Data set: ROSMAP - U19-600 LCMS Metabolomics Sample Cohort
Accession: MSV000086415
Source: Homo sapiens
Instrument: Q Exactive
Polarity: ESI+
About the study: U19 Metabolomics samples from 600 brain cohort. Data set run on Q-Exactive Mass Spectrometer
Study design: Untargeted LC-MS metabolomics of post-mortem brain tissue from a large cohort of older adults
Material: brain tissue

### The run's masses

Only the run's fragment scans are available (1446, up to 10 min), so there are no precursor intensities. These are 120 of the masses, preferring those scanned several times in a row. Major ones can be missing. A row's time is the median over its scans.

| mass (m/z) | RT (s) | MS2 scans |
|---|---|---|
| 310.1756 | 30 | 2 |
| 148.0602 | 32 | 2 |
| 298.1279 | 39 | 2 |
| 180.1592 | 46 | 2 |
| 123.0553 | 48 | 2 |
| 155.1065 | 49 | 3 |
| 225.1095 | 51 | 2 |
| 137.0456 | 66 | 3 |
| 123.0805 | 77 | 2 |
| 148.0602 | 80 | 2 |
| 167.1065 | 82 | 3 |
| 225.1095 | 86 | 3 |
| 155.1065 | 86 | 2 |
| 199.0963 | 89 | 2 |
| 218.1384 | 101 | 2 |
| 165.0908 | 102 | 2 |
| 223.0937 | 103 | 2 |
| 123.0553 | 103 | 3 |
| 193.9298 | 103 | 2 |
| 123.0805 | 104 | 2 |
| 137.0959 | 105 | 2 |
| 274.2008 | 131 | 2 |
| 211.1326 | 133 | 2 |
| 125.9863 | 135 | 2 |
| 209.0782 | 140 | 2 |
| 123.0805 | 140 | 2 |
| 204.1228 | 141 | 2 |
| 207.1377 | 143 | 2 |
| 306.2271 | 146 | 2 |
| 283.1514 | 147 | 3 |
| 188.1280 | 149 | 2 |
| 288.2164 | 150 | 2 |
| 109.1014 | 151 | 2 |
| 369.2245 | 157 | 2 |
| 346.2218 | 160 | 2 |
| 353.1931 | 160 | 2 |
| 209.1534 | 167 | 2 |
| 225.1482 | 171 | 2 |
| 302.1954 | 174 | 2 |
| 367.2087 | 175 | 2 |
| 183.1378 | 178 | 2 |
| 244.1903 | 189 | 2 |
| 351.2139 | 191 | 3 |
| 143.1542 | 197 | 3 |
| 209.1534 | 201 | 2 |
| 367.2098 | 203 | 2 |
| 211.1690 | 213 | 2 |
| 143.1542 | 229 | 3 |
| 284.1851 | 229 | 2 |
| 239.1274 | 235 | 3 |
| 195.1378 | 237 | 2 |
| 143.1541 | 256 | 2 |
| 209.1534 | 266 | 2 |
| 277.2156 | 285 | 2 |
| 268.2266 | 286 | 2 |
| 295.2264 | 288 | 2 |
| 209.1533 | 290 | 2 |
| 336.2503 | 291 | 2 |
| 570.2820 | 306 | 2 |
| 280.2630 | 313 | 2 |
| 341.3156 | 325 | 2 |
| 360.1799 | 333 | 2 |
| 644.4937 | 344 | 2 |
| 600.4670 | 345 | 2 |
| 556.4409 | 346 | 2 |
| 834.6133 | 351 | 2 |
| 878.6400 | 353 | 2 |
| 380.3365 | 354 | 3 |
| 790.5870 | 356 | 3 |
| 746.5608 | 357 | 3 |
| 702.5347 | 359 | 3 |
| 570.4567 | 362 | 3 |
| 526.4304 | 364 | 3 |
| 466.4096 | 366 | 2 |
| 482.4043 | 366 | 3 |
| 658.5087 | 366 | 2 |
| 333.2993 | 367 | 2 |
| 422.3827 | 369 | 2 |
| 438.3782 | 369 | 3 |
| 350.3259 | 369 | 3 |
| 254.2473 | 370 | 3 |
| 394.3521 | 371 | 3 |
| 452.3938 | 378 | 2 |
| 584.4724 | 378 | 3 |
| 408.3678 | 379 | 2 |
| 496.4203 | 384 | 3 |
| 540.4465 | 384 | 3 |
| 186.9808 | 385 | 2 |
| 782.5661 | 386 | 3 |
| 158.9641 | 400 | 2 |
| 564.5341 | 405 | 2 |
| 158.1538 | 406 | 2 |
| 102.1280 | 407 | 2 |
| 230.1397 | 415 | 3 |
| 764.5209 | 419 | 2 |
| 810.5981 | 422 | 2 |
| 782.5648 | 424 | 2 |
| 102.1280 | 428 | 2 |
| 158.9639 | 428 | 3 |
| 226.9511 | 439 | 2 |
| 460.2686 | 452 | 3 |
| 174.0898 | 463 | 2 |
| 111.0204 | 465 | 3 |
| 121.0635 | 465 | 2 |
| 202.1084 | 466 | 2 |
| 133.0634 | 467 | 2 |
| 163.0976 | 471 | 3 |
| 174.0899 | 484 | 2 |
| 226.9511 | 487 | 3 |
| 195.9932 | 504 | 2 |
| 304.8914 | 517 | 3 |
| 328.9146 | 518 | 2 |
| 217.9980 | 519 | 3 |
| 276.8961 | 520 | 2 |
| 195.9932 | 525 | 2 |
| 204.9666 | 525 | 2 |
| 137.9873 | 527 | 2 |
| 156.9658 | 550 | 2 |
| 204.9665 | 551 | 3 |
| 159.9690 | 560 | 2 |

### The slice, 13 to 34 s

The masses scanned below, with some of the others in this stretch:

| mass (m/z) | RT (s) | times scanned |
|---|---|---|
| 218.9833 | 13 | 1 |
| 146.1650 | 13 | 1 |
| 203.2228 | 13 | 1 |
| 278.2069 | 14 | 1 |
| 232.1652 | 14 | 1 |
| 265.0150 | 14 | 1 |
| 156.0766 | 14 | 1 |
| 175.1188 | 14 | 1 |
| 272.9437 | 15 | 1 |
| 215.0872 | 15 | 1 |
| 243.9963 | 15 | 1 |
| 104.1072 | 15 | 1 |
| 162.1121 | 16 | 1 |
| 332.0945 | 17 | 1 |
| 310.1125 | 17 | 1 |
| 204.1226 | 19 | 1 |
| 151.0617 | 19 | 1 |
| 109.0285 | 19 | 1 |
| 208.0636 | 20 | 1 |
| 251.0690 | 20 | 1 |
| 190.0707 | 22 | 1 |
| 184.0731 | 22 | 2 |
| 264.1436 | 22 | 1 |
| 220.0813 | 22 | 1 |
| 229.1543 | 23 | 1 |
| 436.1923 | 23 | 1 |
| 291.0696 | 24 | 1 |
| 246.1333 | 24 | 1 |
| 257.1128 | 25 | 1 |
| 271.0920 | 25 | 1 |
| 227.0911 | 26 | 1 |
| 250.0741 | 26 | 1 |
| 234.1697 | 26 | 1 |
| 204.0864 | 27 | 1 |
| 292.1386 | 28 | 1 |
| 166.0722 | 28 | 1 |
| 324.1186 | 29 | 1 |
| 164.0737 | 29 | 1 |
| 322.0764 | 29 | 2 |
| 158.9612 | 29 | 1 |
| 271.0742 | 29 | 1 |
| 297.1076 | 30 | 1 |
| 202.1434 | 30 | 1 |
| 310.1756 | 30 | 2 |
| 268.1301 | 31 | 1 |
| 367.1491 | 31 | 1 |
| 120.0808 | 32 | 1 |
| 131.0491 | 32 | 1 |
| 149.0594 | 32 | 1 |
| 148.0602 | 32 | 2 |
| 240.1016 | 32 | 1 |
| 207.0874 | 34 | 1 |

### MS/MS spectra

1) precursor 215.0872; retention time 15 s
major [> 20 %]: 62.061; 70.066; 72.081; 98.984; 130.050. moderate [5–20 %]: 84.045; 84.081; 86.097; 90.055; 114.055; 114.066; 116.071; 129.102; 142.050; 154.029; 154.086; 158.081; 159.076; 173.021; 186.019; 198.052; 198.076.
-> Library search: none. No formula scored well. By mass alone: 114.066 C4H8N3O+, 90.055 C3H8NO2+, 86.097 C5H12N+, 84.081 C5H10N+, 84.045 C4H6NO+, 72.081 C4H10N+. Often a marker: 84.081 (lysine or pipecolate immonium); isomers are possible.

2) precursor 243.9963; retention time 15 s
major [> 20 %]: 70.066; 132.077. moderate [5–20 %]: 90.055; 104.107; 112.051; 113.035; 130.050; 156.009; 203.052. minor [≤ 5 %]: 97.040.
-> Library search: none. No formula scored well.

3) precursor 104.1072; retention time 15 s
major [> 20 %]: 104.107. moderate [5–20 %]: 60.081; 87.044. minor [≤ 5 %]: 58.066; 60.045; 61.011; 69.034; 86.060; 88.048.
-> Ion formula C5H14NO+; adduct and structure open.

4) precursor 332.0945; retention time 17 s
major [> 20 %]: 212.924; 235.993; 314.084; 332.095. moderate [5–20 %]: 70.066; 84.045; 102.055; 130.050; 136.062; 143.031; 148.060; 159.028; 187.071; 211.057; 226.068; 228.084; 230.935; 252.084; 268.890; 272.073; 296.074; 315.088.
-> Ion formula C11H19NNaO9+; adduct and structure open.

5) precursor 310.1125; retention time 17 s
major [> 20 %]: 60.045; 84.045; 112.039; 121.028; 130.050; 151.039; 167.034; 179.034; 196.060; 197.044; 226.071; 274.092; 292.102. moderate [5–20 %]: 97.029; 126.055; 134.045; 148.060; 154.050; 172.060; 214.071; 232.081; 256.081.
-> N-acetylneuraminate, C11H19NO9, [M+H]+, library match (level 2). SMILES CC(=O)NC1C(O)CC(O)(C(=O)O)OC1C(O)C(O)CO Could also be Aceneuramic acid (CC(=O)NC(C(O)CC(=O)C(=O)O)C(O)C(O)C(O)CO).
Fragment ions:
60.045 = C2H6NO+
84.045 = C4H6NO+
112.039 = C5H6NO2+
121.028 = C7H5O2+
126.055 = C6H8NO2+
130.050 = C5H8NO3+
151.039 = C8H7O3+
154.050 = C7H8NO3+
167.034 = C8H7O4+
172.060 = C7H10NO4+
179.034 = C9H7O4+
196.060 = C9H10NO4+
197.044 = C9H9O5+
214.071 = C9H12NO5+
232.081 = C9H14NO6+
256.081 = C11H14NO6+

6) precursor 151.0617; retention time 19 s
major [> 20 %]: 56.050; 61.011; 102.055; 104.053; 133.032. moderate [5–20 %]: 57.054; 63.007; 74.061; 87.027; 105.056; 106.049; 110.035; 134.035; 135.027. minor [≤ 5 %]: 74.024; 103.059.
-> Best ion formula, uncertain: C6H7N4O+. Some main peaks are unassigned, so the spectrum may be mixed.

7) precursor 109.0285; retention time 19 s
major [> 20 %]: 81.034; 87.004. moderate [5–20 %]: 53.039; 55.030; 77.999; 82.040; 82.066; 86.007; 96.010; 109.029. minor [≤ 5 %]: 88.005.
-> Ion formula C6H5O2+; adduct and structure open. Some main peaks are unassigned, so the spectrum may be mixed.

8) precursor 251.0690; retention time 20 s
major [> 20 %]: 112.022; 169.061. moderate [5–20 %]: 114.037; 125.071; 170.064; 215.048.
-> Ion C8H15N2O5S+, likely [M+H]+ of C8H14N2O5S; structure open. This scan alone may not settle the call. (p = 0.89).
Fragment ions:
112.022 = C5H6NS+
114.037 = C5H8NS+
125.071 = C6H9N2O+
169.061 = C7H9N2O3+
215.048 = C8H11N2O3S+

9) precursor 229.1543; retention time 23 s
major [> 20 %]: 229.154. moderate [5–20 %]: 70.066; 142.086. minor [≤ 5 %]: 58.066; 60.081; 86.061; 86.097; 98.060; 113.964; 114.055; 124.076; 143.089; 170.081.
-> Likely Tmap, CC(C(=O)N1CCCC1C(=O)[O-])[N+](C)(C)C (C11H21N2O3, [M]+). (p = 0.70).
Fragment ions:
58.066 = C3H8N+
60.081 = C3H10N+ protonated trimethylamine
70.066 = C4H8N+ pyrrolinium (proline/pyrrolidine immonium)
86.061 = C4H8NO+
86.097 = C5H12N+
98.060 = C5H8NO+
114.055 = C5H8NO2+
124.076 = C7H10NO+
142.086 = C7H12NO2+
170.081 = C8H12NO3+
229.154 = C11H21N2O3+ (precursor)
Ranked candidates for C11H20N2O3 [M]+:
0.70 Tmap, CC(C(=O)N1CCCC1C(=O)[O-])[N+](C)(C)C
0.30 something else

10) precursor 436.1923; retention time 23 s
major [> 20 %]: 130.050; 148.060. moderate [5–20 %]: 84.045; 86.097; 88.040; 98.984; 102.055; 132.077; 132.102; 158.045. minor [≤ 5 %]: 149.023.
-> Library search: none. Formula candidates: C17H30N3O10+, score 0.41. By mass alone: 132.102 C6H14NO2+, 130.050 C5H8NO3+, 102.055 C4H8NO2+, 88.040 C3H6NO2+, 86.097 C5H12N+, 84.045 C4H6NO+.

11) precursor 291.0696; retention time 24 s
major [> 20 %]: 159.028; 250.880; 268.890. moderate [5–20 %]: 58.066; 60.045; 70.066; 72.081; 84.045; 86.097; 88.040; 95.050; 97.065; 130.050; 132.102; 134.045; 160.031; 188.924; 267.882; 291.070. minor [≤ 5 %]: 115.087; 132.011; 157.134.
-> Tentatively Inosine, O=c1nc[nH]c2c1ncn2C1OC(CO)C(O)C1O (C10H12N4O5, [M+Na]+).

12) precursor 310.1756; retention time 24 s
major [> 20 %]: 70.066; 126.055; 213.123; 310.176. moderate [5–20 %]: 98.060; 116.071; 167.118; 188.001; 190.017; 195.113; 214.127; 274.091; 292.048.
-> Likely Pro-Pro-Pro, O=C(O)C1CCCN1C(=O)C1CCCN1C(=O)C1CCCN1 or a close isomer (C15H23N3O4, [M+H]+). (p = 0.76).
Fragment ions:
70.066 = C4H8N+
98.060 = C5H8NO+
116.071 = C5H10NO2+
126.055 = C6H8NO2+
167.118 = C9H15N2O+
195.113 = C10H15N2O2+
213.123 = C10H17N2O3+
310.176 = C15H24N3O4+ (precursor)

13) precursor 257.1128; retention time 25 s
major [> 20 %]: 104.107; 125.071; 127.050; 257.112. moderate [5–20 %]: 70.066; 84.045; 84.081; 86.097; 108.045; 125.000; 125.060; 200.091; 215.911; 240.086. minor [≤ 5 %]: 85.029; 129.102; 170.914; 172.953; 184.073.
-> Tentatively 1-(beta-Ribofuranosyl)-1,4-dihydronicotinamide, NC(=O)C1=CN(C2OC(CO)C(O)C2O)C=CC1 (C11H16N2O5, [M+H]+). (p = 0.58).
Fragment ions:
70.066 = C4H8N+
84.045 = C4H6NO+
84.081 = C5H10N+
85.029 = C4H5O2+
86.097 = C5H12N+
104.107 = C5H14NO+
108.045 = C6H6NO+
125.060 = C7H9O2+
125.071 = C6H9N2O+
127.050 = C5H7N2O2+
129.102 = C6H13N2O+
200.091 = C9H14NO4+
240.086 = C11H14NO5+
257.112 = C11H17N2O5+ (precursor)
Ranked candidates for C11H16N2O5 [M+H]+:
0.58 1-(beta-Ribofuranosyl)-1,4-dihydronicotinamide, NC(=O)C1=CN(C2OC(CO)C(O)C2O)C=CC1
0.42 something else

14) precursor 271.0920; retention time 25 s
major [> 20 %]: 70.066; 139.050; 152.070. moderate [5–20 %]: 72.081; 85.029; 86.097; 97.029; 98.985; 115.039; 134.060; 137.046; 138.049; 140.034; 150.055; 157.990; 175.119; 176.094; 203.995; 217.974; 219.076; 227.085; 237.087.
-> Ion C11H15N2O6+, likely [M+H]+ of C11H14N2O6; structure open. (p = 0.79).
Fragment ions:
70.066 = C4H8N+
72.081 = C4H10N+
85.029 = C4H5O2+
86.097 = C5H12N+
97.029 = C5H5O2+
115.039 = C5H7O3+
134.060 = C8H8NO+
139.050 = C6H7N2O2+
140.034 = C6H6NO3+
150.055 = C8H8NO2+
152.070 = C8H10NO2+
176.094 = C10H12N2O+•
Ranked candidates for C11H14N2O6 [M+H]+:
0.13 1 Beta-ribofuranosylpyridin-4-one 3-carboxamide, NC(=O)c1cn(C2OC(CO)C(O)C2O)ccc1=O
0.87 something else

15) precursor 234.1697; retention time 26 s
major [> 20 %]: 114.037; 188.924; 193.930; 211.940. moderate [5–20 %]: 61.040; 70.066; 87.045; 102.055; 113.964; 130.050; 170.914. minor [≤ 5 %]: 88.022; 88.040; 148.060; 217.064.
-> Best ion formula, uncertain: C11H24NO4+. This scan alone may not settle the call. Some main peaks are unassigned, so the spectrum may be mixed.

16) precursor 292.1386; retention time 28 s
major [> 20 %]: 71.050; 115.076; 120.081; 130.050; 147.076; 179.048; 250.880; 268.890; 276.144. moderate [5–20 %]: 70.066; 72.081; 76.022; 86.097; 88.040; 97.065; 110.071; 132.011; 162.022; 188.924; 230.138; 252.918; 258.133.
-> Ion formula C12H22NO7+; adduct and structure open.

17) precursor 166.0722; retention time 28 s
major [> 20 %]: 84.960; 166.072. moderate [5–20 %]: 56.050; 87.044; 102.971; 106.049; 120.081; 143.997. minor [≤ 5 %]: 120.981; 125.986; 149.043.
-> Best ion formula, uncertain: C6H8N5O+. This spectrum alone may not be enough to confirm it. Some main peaks are unassigned, so the spectrum may be mixed.

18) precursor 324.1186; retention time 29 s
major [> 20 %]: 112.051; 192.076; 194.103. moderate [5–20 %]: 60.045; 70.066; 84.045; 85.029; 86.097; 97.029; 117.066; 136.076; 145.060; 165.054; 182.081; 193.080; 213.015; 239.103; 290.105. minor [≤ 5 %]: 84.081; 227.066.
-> Ion C14H18N3O6+, likely [M+H]+ of C14H17N3O6; structure open. (p = 0.88).
Fragment ions:
60.045 = C2H6NO+
70.066 = C4H8N+
84.045 = C4H6NO+
84.081 = C5H10N+
85.029 = C4H5O2+
86.097 = C5H12N+
97.029 = C5H5O2+
112.051 = C4H6N3O+
117.066 = C4H9N2O2+
136.076 = C8H10NO+
145.060 = C5H9N2O3+
165.054 = C9H9O3+
182.081 = C9H12NO3+
192.076 = C9H10N3O2+
213.015 = C7H5N2O6+
239.103 = C11H15N2O4+
Ranked candidates for C14H17N3O6 [M+H]+:
0.19 C#CCCC(=O)Nc1ccn(C2OC(CO)C(O)C2O)c(=O)n1 (in silico)
0.81 something else

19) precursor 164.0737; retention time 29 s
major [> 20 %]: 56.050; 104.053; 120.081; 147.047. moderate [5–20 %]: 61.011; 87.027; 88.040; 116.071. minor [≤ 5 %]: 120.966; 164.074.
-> Ion formula C6H14NO2S+; adduct and structure open. (p = 1.00).
Fragment ions:
56.050 = C3H6N+
61.011 = C2H5S+
87.027 = C4H7S+
88.040 = C3H6NO2+
104.053 = C4H10NS+
116.071 = C5H10NO2+
147.047 = C6H11O2S+
164.074 = C6H14NO2S+ (precursor)

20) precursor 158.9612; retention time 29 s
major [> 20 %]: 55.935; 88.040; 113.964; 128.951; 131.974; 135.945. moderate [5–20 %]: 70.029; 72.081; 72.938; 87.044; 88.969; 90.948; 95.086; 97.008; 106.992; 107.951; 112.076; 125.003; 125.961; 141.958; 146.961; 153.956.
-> Reads as inorganic or metal-containing ion. (p = 0.80)

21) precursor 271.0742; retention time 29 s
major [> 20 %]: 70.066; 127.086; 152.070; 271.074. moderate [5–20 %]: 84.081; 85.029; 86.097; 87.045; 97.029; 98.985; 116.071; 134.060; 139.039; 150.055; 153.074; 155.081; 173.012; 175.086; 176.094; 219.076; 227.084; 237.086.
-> Ion C11H15N2O4S+, likely [M+H]+ of C11H14N2O4S; structure open. (p = 0.75).
Fragment ions:
70.066 = C4H8N+
84.081 = C5H10N+
85.029 = C4H5O2+
86.097 = C5H12N+
87.045 = C4H7O2+
97.029 = C5H5O2+
116.071 = C5H10NO2+
127.086 = C6H11N2O+
134.060 = C8H8NO+
139.039 = C7H7O3+
150.055 = C8H8NO2+
152.070 = C8H10NO2+
155.081 = C7H11N2O2+
175.086 = C10H11N2O+
176.094 = C10H12N2O+•
219.076 = C11H11N2O3+
237.086 = C11H13N2O4+
271.074 = C11H15N2O4S+ (precursor)
Ranked candidates for C11H14N2O4S [M+H]+:
0.23 Cc1ncc(CO)c(C2NC(C(=O)O)CS2)c1O
0.04 Cc1ncc(CO)c(C=NC(CS)C(=O)O)c1O (in silico)
0.73 something else

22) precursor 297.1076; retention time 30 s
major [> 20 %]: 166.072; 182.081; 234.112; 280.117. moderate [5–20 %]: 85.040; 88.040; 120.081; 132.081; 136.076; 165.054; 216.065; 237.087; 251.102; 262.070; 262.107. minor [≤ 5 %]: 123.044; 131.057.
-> [M+H]+ of C13H16N2O6; a weak lead is Aspartyltyrosine, NC(CC(=O)O)C(=O)NC(Cc1ccc(O)cc1)C(=O)O or something close to it. (p = 0.61).
Fragment ions:
85.040 = C3H5N2O+
88.040 = C3H6NO2+
120.081 = C8H10N+
123.044 = C7H7O2+
132.081 = C9H10N+
136.076 = C8H10NO+
165.054 = C9H9O3+
166.072 = C5H12NO5+
182.081 = C9H12NO3+
216.065 = C12H10NO3+
237.087 = C11H13N2O4+
251.102 = C12H15N2O4+

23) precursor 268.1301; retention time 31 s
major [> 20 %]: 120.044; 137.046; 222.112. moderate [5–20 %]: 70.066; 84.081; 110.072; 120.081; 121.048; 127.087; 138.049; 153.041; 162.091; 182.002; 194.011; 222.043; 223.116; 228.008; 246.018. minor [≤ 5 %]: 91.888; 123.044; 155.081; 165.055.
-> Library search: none. No formula scored well. By mass alone: 127.087 C6H11N2O+, 120.081 C8H10N+, 110.072 C5H8N3+, 84.081 C5H10N+, 70.066 C4H8N+. Often a marker: 70.066 (proline immonium); isomers are possible.

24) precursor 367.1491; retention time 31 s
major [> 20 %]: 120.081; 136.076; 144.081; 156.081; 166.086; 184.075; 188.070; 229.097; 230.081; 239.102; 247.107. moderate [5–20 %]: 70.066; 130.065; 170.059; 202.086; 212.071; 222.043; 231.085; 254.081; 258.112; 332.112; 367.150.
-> Ion C17H23N2O7+, likely [M+H]+ of C17H22N2O7; structure open. (p = 0.79).
Fragment ions:
70.066 = C4H8N+
120.081 = C8H10N+
130.065 = C9H8N+
136.076 = C8H10NO+
144.081 = C10H10N+
156.081 = C11H10N+
166.086 = C9H12NO2+
170.059 = C11H8NO+
184.075 = C12H10NO+
188.070 = C11H10NO2+
202.086 = C12H12NO2+
229.097 = C13H13N2O2+
230.081 = C13H12NO3+
239.102 = C11H15N2O4+
254.081 = C15H12NO3+
258.112 = C15H16NO3+
367.150 = C17H23N2O7+ (precursor)
Ranked candidates for C17H22N2O7 [M+H]+:
0.28 Tryptophan 2-C-mannoside, NC(Cc1c(C2OC(CO)C(O)C(O)C2O)[nH]c2ccccc12)C(=O)O
0.07 1-beta-D-Glucopyranosyl-L-tryptophan, NC(Cc1cn(C2OC(CO)C(O)C(O)C2O)c2ccccc12)C(=O)O
0.65 something else

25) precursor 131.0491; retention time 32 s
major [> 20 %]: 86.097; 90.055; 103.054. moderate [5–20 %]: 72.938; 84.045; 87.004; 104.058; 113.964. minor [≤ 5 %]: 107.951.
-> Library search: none. No formula scored well. Mass differences fit CO to 103.054. By mass alone: 103.054 C8H7+.

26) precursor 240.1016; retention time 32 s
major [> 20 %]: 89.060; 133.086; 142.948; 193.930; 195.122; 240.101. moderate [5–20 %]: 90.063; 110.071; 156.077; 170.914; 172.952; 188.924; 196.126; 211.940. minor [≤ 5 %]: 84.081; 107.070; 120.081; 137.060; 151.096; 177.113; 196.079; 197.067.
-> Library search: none. No formula scored well. By mass alone: 133.086 C6H13O3+, 120.081 C8H10N+, 110.071 C5H8N3+, 107.070 C4H11O3+, 89.060 C4H9O2+, 84.081 C5H10N+. Often a marker: 133.086 (polyethylene glycol unit), 89.060 (polyethylene glycol unit); isomers are possible.

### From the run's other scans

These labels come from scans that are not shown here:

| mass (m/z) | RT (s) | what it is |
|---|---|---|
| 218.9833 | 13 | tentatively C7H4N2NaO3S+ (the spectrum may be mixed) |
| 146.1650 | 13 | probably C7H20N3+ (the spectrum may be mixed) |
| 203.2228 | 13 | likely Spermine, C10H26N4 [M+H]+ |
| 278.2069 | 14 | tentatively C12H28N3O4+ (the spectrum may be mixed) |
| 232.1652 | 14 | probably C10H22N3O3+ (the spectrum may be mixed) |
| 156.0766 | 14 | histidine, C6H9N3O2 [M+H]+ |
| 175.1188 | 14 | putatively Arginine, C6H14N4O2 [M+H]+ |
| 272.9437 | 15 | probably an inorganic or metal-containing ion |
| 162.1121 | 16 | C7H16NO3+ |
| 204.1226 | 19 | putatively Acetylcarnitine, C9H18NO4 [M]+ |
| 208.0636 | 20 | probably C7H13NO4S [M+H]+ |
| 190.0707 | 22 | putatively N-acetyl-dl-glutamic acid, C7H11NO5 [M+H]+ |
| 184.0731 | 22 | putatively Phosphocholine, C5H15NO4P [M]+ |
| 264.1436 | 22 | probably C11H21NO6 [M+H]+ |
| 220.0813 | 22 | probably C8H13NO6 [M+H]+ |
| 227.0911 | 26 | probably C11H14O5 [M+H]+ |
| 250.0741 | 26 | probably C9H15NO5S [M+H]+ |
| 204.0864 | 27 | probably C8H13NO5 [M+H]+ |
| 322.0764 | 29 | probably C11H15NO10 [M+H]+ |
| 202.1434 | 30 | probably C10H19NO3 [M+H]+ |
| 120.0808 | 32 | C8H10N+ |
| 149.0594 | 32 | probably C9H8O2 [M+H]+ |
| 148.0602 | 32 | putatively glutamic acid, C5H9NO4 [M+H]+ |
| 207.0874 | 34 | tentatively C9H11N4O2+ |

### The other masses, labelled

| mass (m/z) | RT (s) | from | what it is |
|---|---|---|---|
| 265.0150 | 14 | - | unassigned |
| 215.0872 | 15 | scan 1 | unassigned |
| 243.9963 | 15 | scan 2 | unassigned |
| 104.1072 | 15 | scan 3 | probably C5H14NO+ |
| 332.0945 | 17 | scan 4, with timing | probably [M+Na]+ of the molecule that gives 310.1125 (putatively N-acetylneuraminate or an isomer) |
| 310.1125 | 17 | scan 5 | putatively N-acetylneuraminate or an isomer, C11H19NO9 [M+H]+ |
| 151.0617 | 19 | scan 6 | tentatively C6H7N4O+ (the spectrum may be mixed) |
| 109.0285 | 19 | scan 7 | probably C6H5O2+ (the spectrum may be mixed) |
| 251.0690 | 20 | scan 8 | probably C8H14N2O5S [M+H]+ |
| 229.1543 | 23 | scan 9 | likely Tmap, C11H21N2O3 [M]+ |
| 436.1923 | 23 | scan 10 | unassigned |
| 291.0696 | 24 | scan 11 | tentatively Inosine, C10H12N4O5 [M+Na]+ |
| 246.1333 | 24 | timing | probably [M+H-H2O]+ of the molecule that gives 264.1436 (C11H21NO6) |
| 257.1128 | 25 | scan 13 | tentatively 1-(beta-Ribofuranosyl)-1,4-dihydronicotinamide, C11H16N2O5 [M+H]+ |
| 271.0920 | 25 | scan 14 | probably C11H14N2O6 [M+H]+ |
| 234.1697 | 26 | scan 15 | tentatively C11H24NO4+ (the spectrum may be mixed) |
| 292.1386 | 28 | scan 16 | probably C12H22NO7+ |
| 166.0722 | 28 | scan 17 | tentatively C6H8N5O+ (the spectrum may be mixed) |
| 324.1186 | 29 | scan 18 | probably C14H17N3O6 [M+H]+ |
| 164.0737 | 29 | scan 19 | C6H14NO2S+ |
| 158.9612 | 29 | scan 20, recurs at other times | probably an inorganic or metal-containing ion (perhaps background, or a peak's tail) |
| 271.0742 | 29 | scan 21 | probably C11H14N2O4S [M+H]+ |
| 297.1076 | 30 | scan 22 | tentatively Aspartyltyrosine or an isomer, C13H16N2O6 [M+H]+ |
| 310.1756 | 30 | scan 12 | likely Pro-Pro-Pro or an isomer, C15H23N3O4 [M+H]+ |
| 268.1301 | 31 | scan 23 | unassigned |
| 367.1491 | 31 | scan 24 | probably C17H22N2O7 [M+H]+ |
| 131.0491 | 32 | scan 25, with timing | probably [M+H-H2O]+ of the molecule that gives 149.0594 (C9H8O2) |
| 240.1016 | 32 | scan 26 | unassigned |

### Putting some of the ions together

- At 17 s, 2 masses probably come from one molecule, putatively N-acetylneuraminate or an isomer (C11H19NO9): 310.1125 [M+H]+ and 332.0945 [M+Na]+.
- At 22 s, 2 masses probably come from one molecule, C11H21NO6: 264.1436 [M+H]+ and 246.1333 [M+H-H2O]+.
- At 32 s, 2 masses probably come from one molecule, C9H8O2: 149.0594 [M+H]+ and 131.0491 [M+H-H2O]+.